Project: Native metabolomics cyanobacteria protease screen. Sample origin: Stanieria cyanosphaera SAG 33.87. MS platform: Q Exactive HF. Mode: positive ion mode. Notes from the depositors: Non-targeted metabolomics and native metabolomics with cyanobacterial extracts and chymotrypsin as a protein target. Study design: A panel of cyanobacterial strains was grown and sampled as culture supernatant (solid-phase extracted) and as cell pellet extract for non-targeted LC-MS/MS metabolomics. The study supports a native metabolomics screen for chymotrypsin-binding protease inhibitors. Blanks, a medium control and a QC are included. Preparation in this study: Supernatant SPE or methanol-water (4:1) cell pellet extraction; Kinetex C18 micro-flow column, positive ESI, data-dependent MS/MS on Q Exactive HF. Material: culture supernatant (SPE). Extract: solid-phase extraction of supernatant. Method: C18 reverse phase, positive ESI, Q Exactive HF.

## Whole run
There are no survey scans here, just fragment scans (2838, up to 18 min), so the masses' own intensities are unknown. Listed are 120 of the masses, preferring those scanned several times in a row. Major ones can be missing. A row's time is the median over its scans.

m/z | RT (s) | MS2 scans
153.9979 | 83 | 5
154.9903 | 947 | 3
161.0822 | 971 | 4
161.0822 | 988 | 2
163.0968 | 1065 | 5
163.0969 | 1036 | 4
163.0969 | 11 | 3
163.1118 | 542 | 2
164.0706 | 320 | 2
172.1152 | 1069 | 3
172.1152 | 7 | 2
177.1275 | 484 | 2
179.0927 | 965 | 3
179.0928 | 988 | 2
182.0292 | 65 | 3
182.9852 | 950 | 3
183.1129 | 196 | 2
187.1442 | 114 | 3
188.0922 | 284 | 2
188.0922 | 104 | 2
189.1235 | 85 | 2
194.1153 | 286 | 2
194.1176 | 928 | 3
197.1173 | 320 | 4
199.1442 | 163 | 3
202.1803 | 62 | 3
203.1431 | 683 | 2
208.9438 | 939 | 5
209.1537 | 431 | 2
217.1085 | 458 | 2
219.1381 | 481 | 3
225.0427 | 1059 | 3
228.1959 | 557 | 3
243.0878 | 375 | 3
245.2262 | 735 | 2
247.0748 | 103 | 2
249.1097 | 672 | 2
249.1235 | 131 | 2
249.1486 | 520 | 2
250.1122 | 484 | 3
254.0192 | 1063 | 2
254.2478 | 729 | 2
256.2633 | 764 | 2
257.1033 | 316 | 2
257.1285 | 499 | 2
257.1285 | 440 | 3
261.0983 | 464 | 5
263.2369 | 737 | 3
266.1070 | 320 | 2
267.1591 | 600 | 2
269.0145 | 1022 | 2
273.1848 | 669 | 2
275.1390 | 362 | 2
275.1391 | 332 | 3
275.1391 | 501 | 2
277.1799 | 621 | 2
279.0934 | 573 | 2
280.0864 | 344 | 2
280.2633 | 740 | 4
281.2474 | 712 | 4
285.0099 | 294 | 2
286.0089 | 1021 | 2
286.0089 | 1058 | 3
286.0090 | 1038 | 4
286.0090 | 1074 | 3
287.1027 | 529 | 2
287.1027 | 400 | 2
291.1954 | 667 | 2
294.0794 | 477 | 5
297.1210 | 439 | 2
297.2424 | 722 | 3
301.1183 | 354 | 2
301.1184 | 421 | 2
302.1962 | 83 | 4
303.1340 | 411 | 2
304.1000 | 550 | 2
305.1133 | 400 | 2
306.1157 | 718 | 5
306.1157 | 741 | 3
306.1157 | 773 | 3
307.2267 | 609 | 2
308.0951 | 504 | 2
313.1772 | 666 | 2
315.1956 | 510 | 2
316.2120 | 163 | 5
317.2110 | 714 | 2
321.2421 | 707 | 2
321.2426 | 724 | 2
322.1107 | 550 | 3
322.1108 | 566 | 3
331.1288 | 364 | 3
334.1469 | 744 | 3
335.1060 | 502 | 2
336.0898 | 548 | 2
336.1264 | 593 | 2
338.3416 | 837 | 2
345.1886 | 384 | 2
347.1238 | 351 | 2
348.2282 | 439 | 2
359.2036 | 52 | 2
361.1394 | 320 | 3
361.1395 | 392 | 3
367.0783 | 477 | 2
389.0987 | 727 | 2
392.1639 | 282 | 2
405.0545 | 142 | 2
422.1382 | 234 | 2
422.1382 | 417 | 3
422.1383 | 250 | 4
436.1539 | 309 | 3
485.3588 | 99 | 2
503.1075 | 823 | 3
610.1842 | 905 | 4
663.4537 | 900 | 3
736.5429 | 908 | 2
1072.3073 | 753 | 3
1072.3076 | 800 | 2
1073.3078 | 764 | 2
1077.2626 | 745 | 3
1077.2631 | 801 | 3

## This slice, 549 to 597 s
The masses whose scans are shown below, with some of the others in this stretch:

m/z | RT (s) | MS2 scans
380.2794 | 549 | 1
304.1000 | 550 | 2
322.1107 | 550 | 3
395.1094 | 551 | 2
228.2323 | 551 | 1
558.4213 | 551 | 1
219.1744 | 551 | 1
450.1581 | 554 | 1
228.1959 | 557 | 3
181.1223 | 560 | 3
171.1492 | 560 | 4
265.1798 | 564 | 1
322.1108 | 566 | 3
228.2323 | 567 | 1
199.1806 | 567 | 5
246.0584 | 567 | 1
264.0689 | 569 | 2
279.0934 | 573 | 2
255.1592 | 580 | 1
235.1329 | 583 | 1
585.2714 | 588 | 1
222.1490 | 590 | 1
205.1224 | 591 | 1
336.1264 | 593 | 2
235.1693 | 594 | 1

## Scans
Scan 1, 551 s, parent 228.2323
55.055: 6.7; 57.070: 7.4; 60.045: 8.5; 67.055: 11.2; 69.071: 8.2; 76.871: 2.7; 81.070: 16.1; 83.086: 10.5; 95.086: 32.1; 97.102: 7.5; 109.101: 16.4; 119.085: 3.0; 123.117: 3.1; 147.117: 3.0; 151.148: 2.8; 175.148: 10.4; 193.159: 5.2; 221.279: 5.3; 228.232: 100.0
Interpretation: Ion C14H30NO+, likely [M+H]+ of C14H29NO; structure open. Estimated probability 0.82.
Peak assignments: m/z 228.232 C14H30NO+ precursor; m/z 151.148 C11H19+; m/z 123.117 C9H15+; m/z 109.101 C8H13+; m/z 97.102 C7H13+ loss of C7H17NO; m/z 95.086 C7H11+; m/z 83.086 C6H11+ loss of C8H19NO; m/z 81.070 C6H9+; m/z 69.071 C5H9+ loss of C9H21NO; m/z 67.055 C5H7+; m/z 60.045 C2H6NO+ loss of C12H24; m/z 57.070 C4H9+ loss of C10H21NO; m/z 55.055 C4H7+ loss of C10H23NO

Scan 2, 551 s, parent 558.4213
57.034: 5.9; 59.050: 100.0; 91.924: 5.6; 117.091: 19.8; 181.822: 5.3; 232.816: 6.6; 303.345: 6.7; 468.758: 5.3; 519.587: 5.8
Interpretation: Best structure, with high confidence: PPG (9), CC(O)COC(C)COC(C)COC(C)COC(C)COC(C)COC(C)COC(C)COC(C)CO (C27H56O10, [M+NH4]+). Estimated probability 0.95. Class: Organooxygen compounds.
Peak assignments: m/z 117.091 C6H13O2+; m/z 59.050 C3H7O+; m/z 57.034 C3H5O+
Chance of each structure for C27H56O10 [M+NH4]+: PPG (9), CC(O)COC(C)COC(C)COC(C)COC(C)COC(C)COC(C)COC(C)COC(C)CO: 0.95; not listed: 0.05

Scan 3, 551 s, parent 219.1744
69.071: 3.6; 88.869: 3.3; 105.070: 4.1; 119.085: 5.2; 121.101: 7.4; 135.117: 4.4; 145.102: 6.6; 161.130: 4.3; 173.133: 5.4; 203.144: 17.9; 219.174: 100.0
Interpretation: Ion formula C15H23O+; adduct and structure open. Estimated probability 1.00.
Peak assignments: m/z 219.174 C15H23O+ precursor; m/z 203.144 C14H19O+ loss of CH4; m/z 173.133 C13H17+ loss of C2H6O; m/z 145.102 C11H13+ loss of C4H10O; m/z 135.117 C10H15+ loss of C5H8O; m/z 121.101 C9H13+ loss of C6H10O; m/z 119.085 C9H11+ loss of C6H12O; m/z 105.070 C8H9+ loss of C7H14O; m/z 69.071 C5H9+ loss of C10H14O

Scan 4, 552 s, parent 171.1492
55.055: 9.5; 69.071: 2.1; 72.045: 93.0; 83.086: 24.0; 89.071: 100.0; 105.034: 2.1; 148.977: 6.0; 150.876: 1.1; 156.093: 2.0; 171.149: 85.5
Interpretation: Ion C9H19N2O+, likely [M+H]+ of C9H18N2O; structure open. Estimated probability 0.91.
Peak assignments: m/z 171.149 C9H19N2O+ precursor; m/z 89.071 C3H9N2O+ loss of C6H10; m/z 83.086 C6H11+ loss of C3H8N2O; m/z 72.045 C3H6NO+ loss of C6H13N; m/z 55.055 C4H7+ loss of C5H12N2O
Chance of each structure for C9H18N2O [M+H]+: 3-Cyclohexyl-1,1-dimethylurea, CN(C)C(=O)NC1CCCCC1: 0.28; not listed: 0.72

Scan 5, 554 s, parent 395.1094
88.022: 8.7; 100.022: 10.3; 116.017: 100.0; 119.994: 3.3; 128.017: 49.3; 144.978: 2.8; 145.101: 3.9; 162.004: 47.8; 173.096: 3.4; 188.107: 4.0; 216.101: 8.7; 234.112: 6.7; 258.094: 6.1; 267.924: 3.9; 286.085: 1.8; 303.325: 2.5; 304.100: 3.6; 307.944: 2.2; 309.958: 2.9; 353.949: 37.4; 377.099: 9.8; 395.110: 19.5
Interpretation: Tentative composition C18H23N2O4S2+. Estimated probability 0.71.
Peak assignments: m/z 395.110 C18H23N2O4S2+ precursor; m/z 377.099 C18H21N2O3S2+ loss of H2O; m/z 234.112 C13H16NO3+ loss of C5H7NOS2; m/z 188.107 C12H14NO+; m/z 162.004 C5H8NOS2+; m/z 128.017 C5H6NOS+; m/z 116.017 C4H6NOS+; m/z 100.022 C4H6NS+; m/z 88.022 C3H6NS+

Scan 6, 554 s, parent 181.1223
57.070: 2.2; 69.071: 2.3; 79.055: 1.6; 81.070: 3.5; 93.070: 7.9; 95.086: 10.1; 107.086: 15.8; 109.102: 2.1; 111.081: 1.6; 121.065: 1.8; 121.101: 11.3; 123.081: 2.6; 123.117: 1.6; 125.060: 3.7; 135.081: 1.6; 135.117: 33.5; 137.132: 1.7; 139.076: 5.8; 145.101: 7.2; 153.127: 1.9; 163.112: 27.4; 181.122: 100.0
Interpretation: Level 2: Dihydroactinidiolide | C11H16O2 | [M+H]+ | CC1(C)CCCC2(C)OC(=O)C=C12 No standard was run, so an isomer is possible.
Peak assignments: m/z 181.122 C11H17O2+ precursor; m/z 163.112 C11H15O+ loss of H2O; m/z 153.127 C10H17O+ loss of CO; m/z 145.101 C11H13+ loss of 2 H2O; m/z 139.076 C8H11O2+ loss of C3H6; m/z 137.132 C10H17+ loss of CO2; m/z 135.117 C10H15+ loss of CH2O2; m/z 125.060 C7H9O2+ loss of C4H8; m/z 123.081 C8H11O+ loss of C3H6O; m/z 121.101 C9H13+ loss of C2H4O2; m/z 121.065 C8H9O+ loss of C3H8O; m/z 109.102 C8H13+ loss of C3H4O2; m/z 107.086 C8H11+ loss of C3H6O2; m/z 95.086 C7H11+ loss of C4H6O2; m/z 93.070 C7H9+ loss of C4H8O2; m/z 81.070 C6H9+ loss of C5H8O2; m/z 79.055 C6H7+ loss of C5H10O2; m/z 69.071 C5H9+ loss of C6H8O2; m/z 57.070 C4H9+ loss of C7H8O2

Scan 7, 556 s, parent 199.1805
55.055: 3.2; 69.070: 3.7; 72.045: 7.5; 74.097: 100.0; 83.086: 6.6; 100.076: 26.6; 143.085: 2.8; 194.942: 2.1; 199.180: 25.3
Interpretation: Ion C11H23N2O+, likely [M+H]+ of C11H22N2O; structure open. Estimated probability 0.96.
Peak assignments: m/z 199.180 C11H23N2O+ precursor; m/z 100.076 C5H10NO+ loss of C6H13N; m/z 83.086 C6H11+ loss of C5H12N2O; m/z 74.097 C4H12N+ loss of C7H11NO; m/z 72.045 C3H6NO+ loss of C8H17N
Chance of each structure for C11H22N2O [M+H]+: 3-cyclohexyl-1,1-diethylurea, CCN(CC)C(=O)NC1CCCCC1: 0.20; not listed: 0.80

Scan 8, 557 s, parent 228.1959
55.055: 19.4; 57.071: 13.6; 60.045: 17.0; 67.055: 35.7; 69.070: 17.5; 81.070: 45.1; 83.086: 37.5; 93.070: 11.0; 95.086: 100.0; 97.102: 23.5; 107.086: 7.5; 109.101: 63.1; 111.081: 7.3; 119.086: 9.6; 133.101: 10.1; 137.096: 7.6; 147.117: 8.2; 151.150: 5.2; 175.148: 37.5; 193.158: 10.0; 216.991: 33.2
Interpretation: Ion formula C13H26NO2+; adduct and structure open. Estimated probability 1.00.
Peak assignments: m/z 193.158 C13H21O+ loss of H2O + NH3; m/z 175.148 C13H19+ loss of 2 H2O + NH3; m/z 147.117 C11H15+; m/z 133.101 C10H13+; m/z 119.086 C9H11+; m/z 111.081 C7H11O+ loss of C6H15NO; m/z 109.101 C8H13+ loss of C5H13NO2; m/z 107.086 C8H11+; m/z 97.102 C7H13+ loss of C6H13NO2; m/z 95.086 C7H11+ loss of C6H15NO2; m/z 93.070 C7H9+; m/z 83.086 C6H11+ loss of C7H15NO2; m/z 81.070 C6H9+ loss of C7H17NO2; m/z 69.070 C5H9+ loss of C8H17NO2; m/z 67.055 C5H7+ loss of C8H19NO2; m/z 60.045 C2H6NO+ loss of C11H20O; m/z 57.071 C4H9+ loss of C9H17NO2; m/z 55.055 C4H7+ loss of C9H19NO2

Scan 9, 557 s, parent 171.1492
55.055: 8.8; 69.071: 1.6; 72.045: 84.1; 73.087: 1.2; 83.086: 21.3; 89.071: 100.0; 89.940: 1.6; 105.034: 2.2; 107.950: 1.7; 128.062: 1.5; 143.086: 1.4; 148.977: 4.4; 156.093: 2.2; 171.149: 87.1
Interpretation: Ion C9H19N2O+, likely [M+H]+ of C9H18N2O; structure open. Estimated probability 0.90.
Peak assignments: m/z 171.149 C9H19N2O+ precursor; m/z 89.071 C3H9N2O+ loss of C6H10; m/z 83.086 C6H11+ loss of C3H8N2O; m/z 72.045 C3H6NO+ loss of C6H13N; m/z 55.055 C4H7+ loss of C5H12N2O
Chance of each structure for C9H18N2O [M+H]+: 3-Cyclohexyl-1,1-dimethylurea, CN(C)C(=O)NC1CCCCC1: 0.28; not listed: 0.72

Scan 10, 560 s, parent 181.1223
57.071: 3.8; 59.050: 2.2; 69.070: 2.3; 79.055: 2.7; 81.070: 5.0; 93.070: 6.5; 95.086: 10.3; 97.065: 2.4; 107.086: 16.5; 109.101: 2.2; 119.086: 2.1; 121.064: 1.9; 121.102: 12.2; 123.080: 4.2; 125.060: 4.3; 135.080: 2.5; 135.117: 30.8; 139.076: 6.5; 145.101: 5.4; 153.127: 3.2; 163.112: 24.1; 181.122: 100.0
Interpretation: Neutral formula C11H16O2 ([M+H]+); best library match Dihydroactinidiolide, SMILES CC1(C)CCCC2(C)OC(=O)C=C12. (Organoheterocyclic compounds / Benzofurans).
Peak assignments: m/z 181.122 C11H17O2+ precursor; m/z 163.112 C11H15O+ loss of H2O; m/z 153.127 C10H17O+ loss of CO; m/z 145.101 C11H13+ loss of 2 H2O; m/z 139.076 C8H11O2+ loss of C3H6; m/z 135.117 C10H15+ loss of CH2O2; m/z 125.060 C7H9O2+ loss of C4H8; m/z 123.080 C8H11O+ loss of C3H6O; m/z 121.102 C9H13+ loss of C2H4O2; m/z 121.064 C8H9O+ loss of C3H8O; m/z 119.086 C9H11+ loss of C2H6O2; m/z 109.101 C8H13+ loss of C3H4O2; m/z 107.086 C8H11+ loss of C3H6O2; m/z 97.065 C6H9O+ loss of C5H8O; m/z 95.086 C7H11+ loss of C4H6O2; m/z 93.070 C7H9+ loss of C4H8O2; m/z 81.070 C6H9+ loss of C5H8O2; m/z 79.055 C6H7+ loss of C5H10O2; m/z 69.070 C5H9+ loss of C6H8O2; m/z 59.050 C3H7O+ loss of C8H10O; m/z 57.071 C4H9+ loss of C7H8O2

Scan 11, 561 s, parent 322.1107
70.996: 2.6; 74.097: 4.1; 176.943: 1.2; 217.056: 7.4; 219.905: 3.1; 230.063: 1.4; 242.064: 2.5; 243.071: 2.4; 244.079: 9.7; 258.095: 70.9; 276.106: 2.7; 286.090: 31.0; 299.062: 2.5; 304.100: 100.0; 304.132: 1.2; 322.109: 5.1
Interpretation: Ion C16H20NO4S+, likely [M+H]+ of C16H19NO4S; structure open. Estimated probability 0.92.
Peak assignments: m/z 322.109 C16H20NO4S+ precursor; m/z 304.100 C16H18NO3S+ loss of H2O; m/z 286.090 C16H16NO2S+ loss of 2 H2O; m/z 258.095 C15H16NOS+ loss of CH2O2 + H2O; m/z 74.097 C4H12N+

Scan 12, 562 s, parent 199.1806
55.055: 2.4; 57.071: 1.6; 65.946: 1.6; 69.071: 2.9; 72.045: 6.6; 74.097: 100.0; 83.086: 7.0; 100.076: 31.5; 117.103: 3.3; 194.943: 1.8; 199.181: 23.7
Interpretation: Ion C11H23N2O+, likely [M+H]+ of C11H22N2O; structure open. Estimated probability 0.96. Class: Organic carbonic acids and derivatives.
Peak assignments: m/z 199.181 C11H23N2O+ precursor; m/z 100.076 C5H10NO+ loss of C6H13N; m/z 83.086 C6H11+ loss of C5H12N2O; m/z 74.097 C4H12N+ loss of C7H11NO; m/z 72.045 C3H6NO+ loss of C8H17N
Chance of each structure for C11H22N2O [M+H]+: 3-cyclohexyl-1,1-diethylurea, CCN(CC)C(=O)NC1CCCCC1: 0.20; not listed: 0.80

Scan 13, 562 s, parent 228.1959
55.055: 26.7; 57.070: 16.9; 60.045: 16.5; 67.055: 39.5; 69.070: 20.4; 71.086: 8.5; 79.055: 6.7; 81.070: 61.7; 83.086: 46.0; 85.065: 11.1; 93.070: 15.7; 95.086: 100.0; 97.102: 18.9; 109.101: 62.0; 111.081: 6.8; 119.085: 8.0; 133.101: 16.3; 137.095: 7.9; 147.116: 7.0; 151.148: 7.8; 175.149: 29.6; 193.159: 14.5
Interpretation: Ion formula C13H26NO2+; adduct and structure open. Estimated probability 1.00.
Peak assignments: m/z 193.159 C13H21O+ loss of H2O + NH3; m/z 175.149 C13H19+ loss of 2 H2O + NH3; m/z 151.148 C11H19+ loss of C2H7NO2; m/z 133.101 C10H13+; m/z 119.085 C9H11+; m/z 111.081 C7H11O+ loss of C6H15NO; m/z 109.101 C8H13+ loss of C5H13NO2; m/z 97.102 C7H13+ loss of C6H13NO2; m/z 95.086 C7H11+ loss of C6H15NO2; m/z 93.070 C7H9+; m/z 85.065 C5H9O+ loss of C8H17NO; m/z 83.086 C6H11+ loss of C7H15NO2; m/z 81.070 C6H9+ loss of C7H17NO2; m/z 79.055 C6H7+; m/z 71.086 C5H11+ loss of C8H15NO2; m/z 69.070 C5H9+ loss of C8H17NO2; m/z 67.055 C5H7+ loss of C8H19NO2; m/z 60.045 C2H6NO+ loss of C11H20O; m/z 57.070 C4H9+ loss of C9H17NO2; m/z 55.055 C4H7+ loss of C9H19NO2

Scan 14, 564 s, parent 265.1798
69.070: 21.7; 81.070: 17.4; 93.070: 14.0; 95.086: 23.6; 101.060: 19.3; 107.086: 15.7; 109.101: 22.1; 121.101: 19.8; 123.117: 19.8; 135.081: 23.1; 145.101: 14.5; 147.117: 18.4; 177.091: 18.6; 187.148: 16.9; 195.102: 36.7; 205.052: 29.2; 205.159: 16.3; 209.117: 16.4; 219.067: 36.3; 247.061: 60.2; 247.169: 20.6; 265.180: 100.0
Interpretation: Ion formula C16H25O3+; adduct and structure open. Estimated probability 0.98.
Peak assignments: m/z 265.180 C16H25O3+ precursor; m/z 247.169 C16H23O2+ loss of H2O; m/z 205.159 C14H21O+ loss of C2H4O2; m/z 195.102 C11H15O3+ loss of C5H10; m/z 187.148 C14H19+ loss of C2H6O3; m/z 177.091 C11H13O2+ loss of C5H12O; m/z 147.117 C11H15+ loss of C5H10O3; m/z 145.101 C11H13+ loss of C5H12O3; m/z 135.081 C9H11O+ loss of C7H14O2; m/z 123.117 C9H15+ loss of C7H10O3; m/z 121.101 C9H13+ loss of C7H12O3; m/z 109.101 C8H13+ loss of C8H12O3; m/z 107.086 C8H11+ loss of C8H14O3; m/z 101.060 C5H9O2+ loss of C11H16O; m/z 95.086 C7H11+ loss of C9H14O3; m/z 93.070 C7H9+ loss of C9H16O3; m/z 81.070 C6H9+ loss of C10H16O3; m/z 69.070 C5H9+ loss of C11H16O3

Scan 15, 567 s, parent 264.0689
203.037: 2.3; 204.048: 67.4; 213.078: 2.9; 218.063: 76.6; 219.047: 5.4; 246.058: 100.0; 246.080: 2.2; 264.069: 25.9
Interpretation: Ion C13H14NO3S+, likely [M+H]+ of C13H13NO3S; structure open. Estimated probability 0.98.
Peak assignments: m/z 264.069 C13H14NO3S+ precursor; m/z 246.058 C13H12NO2S+ loss of H2O; m/z 219.047 C12H11O2S+ loss of CH3NO; m/z 218.063 C12H12NOS+ loss of CH2O2; m/z 204.048 C11H10NOS+ loss of C2H4O2

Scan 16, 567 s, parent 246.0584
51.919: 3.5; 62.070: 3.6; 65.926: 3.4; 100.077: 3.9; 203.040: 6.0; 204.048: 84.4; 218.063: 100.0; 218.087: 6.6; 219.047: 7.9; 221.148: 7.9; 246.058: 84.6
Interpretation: Appears at about the same time as scan 15, and together they fit one molecule, C13H13NO3S, as [M+H]+ there and [M+H-H2O]+ here. So this ion is probably C13H12NO2S+.
Peak assignments: m/z 246.058 C13H12NO2S+ precursor; m/z 219.047 C12H11O2S+ loss of HCN; m/z 218.063 C12H12NOS+ loss of CO; m/z 204.048 C11H10NOS+ loss of C2H2O
Chance of each structure for C13H11NO2S [M+H]+: COc1ccc2c(c1)-c1nc(C=O)sc1CC2: 0.27; 4-(5-acetyl-4-methyl-1,3-thiazol-2-yl)benzaldehyde, CC(=O)c1sc(-c2ccc(C=O)cc2)nc1C: 0.04; 2-(4-hydroxyphenyl)-6,7-dihydro-4H-1,3-benzothiazol-5-one, O=C1CCc2sc(-c3ccc(O)cc3)nc2C1: 0.04; not listed: 0.65

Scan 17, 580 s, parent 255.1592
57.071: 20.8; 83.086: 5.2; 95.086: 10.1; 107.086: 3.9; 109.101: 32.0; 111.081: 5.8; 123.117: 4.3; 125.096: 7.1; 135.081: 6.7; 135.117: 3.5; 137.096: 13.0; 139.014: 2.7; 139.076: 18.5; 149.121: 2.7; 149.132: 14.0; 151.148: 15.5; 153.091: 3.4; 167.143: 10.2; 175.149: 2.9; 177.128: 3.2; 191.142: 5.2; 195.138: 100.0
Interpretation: Ion C14H23O4+, likely [M+H]+ of C14H22O4; structure open. Estimated probability 0.91.
Peak assignments: m/z 195.138 C12H19O2+ loss of C2H4O2; m/z 167.143 C11H19O+ loss of C3H4O3; m/z 151.148 C11H19+ loss of C3H4O4; m/z 139.076 C8H11O2+ loss of C6H12O2; m/z 137.096 C9H13O+ loss of C5H10O3; m/z 135.081 C9H11O+ loss of C5H12O3; m/z 125.096 C8H13O+ loss of C6H10O3; m/z 123.117 C9H15+ loss of C5H8O4; m/z 111.081 C7H11O+ loss of C7H12O3; m/z 109.101 C8H13+ loss of C6H10O4; m/z 95.086 C7H11+ loss of C7H12O4; m/z 83.086 C6H11+ loss of C8H12O4; m/z 57.071 C4H9+ loss of C10H14O4

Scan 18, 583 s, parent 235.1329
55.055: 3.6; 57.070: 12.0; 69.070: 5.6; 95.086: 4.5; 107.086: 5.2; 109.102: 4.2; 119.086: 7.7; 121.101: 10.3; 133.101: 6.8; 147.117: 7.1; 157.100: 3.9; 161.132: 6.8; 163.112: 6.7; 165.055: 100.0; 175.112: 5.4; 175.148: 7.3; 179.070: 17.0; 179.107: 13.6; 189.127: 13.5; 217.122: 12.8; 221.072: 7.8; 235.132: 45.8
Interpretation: Ion formula C14H19O3+; adduct and structure open. Estimated probability 0.99.
Peak assignments: m/z 235.132 C14H19O3+ precursor; m/z 217.122 C14H17O2+ loss of H2O; m/z 189.127 C13H17O+ loss of CH2O2; m/z 179.107 C11H15O2+ loss of C3H4O; m/z 179.070 C10H11O3+ loss of C4H8; m/z 175.112 C12H15O+ loss of C2H4O2; m/z 165.055 C9H9O3+ loss of C5H10; m/z 163.112 C11H15O+ loss of C3H4O2; m/z 161.132 C12H17+ loss of C2H2O3; m/z 147.117 C11H15+ loss of C3H4O3; m/z 133.101 C10H13+ loss of C4H6O3; m/z 121.101 C9H13+ loss of C5H6O3; m/z 119.086 C9H11+ loss of C5H8O3; m/z 109.102 C8H13+ loss of C6H6O3; m/z 107.086 C8H11+ loss of C6H8O3; m/z 95.086 C7H11+ loss of C7H8O3; m/z 69.070 C5H9+ loss of C9H10O3; m/z 57.070 C4H9+ loss of C10H10O3

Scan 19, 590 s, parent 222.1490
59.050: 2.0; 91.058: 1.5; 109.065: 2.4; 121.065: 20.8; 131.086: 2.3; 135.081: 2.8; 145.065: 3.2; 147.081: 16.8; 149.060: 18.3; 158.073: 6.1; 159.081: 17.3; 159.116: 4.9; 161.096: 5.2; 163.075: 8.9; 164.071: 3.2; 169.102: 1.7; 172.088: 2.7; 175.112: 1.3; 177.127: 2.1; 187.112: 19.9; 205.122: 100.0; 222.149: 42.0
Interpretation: Ion formula C13H20NO2+; adduct and structure open. Estimated probability 0.99. Class: Benzene and substituted derivatives.
Peak assignments: m/z 222.149 C13H20NO2+ precursor; m/z 205.122 C13H17O2+ loss of NH3; m/z 187.112 C13H15O+ loss of H2O + NH3; m/z 163.075 C10H11O2+ loss of C3H9N; m/z 161.096 C11H13O+ loss of C2H7NO; m/z 159.116 C12H15+ loss of CH5NO2; m/z 159.081 C11H11O+; m/z 149.060 C9H9O2+ loss of C4H11N; m/z 147.081 C10H11O+ loss of C3H9NO; m/z 121.065 C8H9O+ loss of C5H11NO

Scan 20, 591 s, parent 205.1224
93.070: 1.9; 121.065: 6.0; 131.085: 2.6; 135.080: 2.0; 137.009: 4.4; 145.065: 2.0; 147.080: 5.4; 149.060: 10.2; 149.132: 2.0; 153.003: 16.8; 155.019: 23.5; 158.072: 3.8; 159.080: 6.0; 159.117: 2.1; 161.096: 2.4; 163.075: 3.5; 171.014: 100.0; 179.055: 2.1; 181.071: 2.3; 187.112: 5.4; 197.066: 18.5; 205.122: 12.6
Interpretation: Ion formula C13H17O2+; adduct and structure open. Another ion of the same compound would help confirm this. Some main peaks are unassigned, so the spectrum may be mixed.

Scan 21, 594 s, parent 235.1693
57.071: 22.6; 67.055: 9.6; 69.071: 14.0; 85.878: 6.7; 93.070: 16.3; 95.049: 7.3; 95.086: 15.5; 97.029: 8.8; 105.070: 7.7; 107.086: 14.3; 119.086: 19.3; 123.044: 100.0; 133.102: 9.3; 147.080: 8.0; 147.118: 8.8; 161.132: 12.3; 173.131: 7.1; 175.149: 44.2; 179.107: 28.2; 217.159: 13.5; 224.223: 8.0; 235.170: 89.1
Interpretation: Ion formula C15H23O2+; adduct and structure open. Estimated probability 1.00.
Peak assignments: m/z 235.170 C15H23O2+ precursor; m/z 217.159 C15H21O+ loss of H2O; m/z 179.107 C11H15O2+ loss of C4H8; m/z 175.149 C13H19+ loss of C2H4O2; m/z 147.118 C11H15+ loss of C4H8O2; m/z 147.080 C10H11O+ loss of C5H12O; m/z 133.102 C10H13+ loss of C5H10O2; m/z 123.044 C7H7O2+ loss of C8H16; m/z 119.086 C9H11+ loss of C6H12O2; m/z 107.086 C8H11+ loss of C7H12O2; m/z 105.070 C8H9+ loss of C7H14O2; m/z 97.029 C5H5O2+ loss of C10H18; m/z 95.086 C7H11+ loss of C8H12O2; m/z 95.049 C6H7O+ loss of C9H16O; m/z 93.070 C7H9+ loss of C8H14O2; m/z 69.071 C5H9+ loss of C10H14O2; m/z 67.055 C5H7+ loss of C10H16O2; m/z 57.071 C4H9+ loss of C11H14O2

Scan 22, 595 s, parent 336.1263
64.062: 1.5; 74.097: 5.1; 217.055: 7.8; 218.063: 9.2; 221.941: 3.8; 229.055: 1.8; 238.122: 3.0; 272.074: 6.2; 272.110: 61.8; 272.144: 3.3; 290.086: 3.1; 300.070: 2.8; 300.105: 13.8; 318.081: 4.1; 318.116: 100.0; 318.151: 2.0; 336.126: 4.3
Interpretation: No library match. No confident formula. Mass differences fit H2O to 318.116, 2 H2O to 300.105, CH2O2 + H2O to 272.110. By mass alone: 74.097 C4H12N+.

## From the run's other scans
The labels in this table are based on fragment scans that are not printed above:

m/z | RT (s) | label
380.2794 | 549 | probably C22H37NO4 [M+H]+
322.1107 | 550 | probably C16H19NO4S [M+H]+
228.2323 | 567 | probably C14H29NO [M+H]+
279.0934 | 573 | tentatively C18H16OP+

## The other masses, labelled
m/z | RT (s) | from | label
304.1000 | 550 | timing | probably [M+H-H2O]+ of the molecule that gives 322.1107 (C16H19NO4S)
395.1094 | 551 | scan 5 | tentatively C18H23N2O4S2+
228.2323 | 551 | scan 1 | probably C14H29NO [M+H]+
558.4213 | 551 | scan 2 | PPG (9), C27H56O10 [M+NH4]+, usually a lab contaminant
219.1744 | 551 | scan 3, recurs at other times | C15H23O+ (perhaps background, or a peak's tail)
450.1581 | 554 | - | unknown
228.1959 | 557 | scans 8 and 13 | C13H26NO2+
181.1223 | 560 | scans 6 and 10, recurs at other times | putatively Dihydroactinidiolide, C11H16O2 [M+H]+ (perhaps background, or a peak's tail)
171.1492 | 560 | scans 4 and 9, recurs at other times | probably C9H18N2O [M+H]+ (perhaps background, or a peak's tail)
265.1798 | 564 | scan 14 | C16H25O3+
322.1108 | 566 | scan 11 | probably C16H19NO4S [M+H]+
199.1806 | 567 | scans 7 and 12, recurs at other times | probably C11H22N2O [M+H]+ (perhaps background, or a peak's tail)
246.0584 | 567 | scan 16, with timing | probably [M+H-H2O]+ of the molecule that gives 264.0689 (C13H13NO3S)
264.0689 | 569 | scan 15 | probably C13H13NO3S [M+H]+
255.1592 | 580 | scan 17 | probably C14H22O4 [M+H]+
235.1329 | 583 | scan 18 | C14H19O3+
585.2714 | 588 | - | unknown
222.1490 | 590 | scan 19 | C13H20NO2+
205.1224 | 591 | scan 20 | probably C13H17O2+ (the spectrum may be mixed)
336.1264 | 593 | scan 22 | unknown
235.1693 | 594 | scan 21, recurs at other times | C15H23O2+ (perhaps background, or a peak's tail)

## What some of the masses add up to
- At 550 s, 2 masses probably come from one molecule, C16H19NO4S: 322.1107 [M+H]+ and 304.1000 [M+H-H2O]+.
- At 569 s, 2 masses probably come from one molecule, C13H13NO3S: 264.0689 [M+H]+ and 246.0584 [M+H-H2O]+.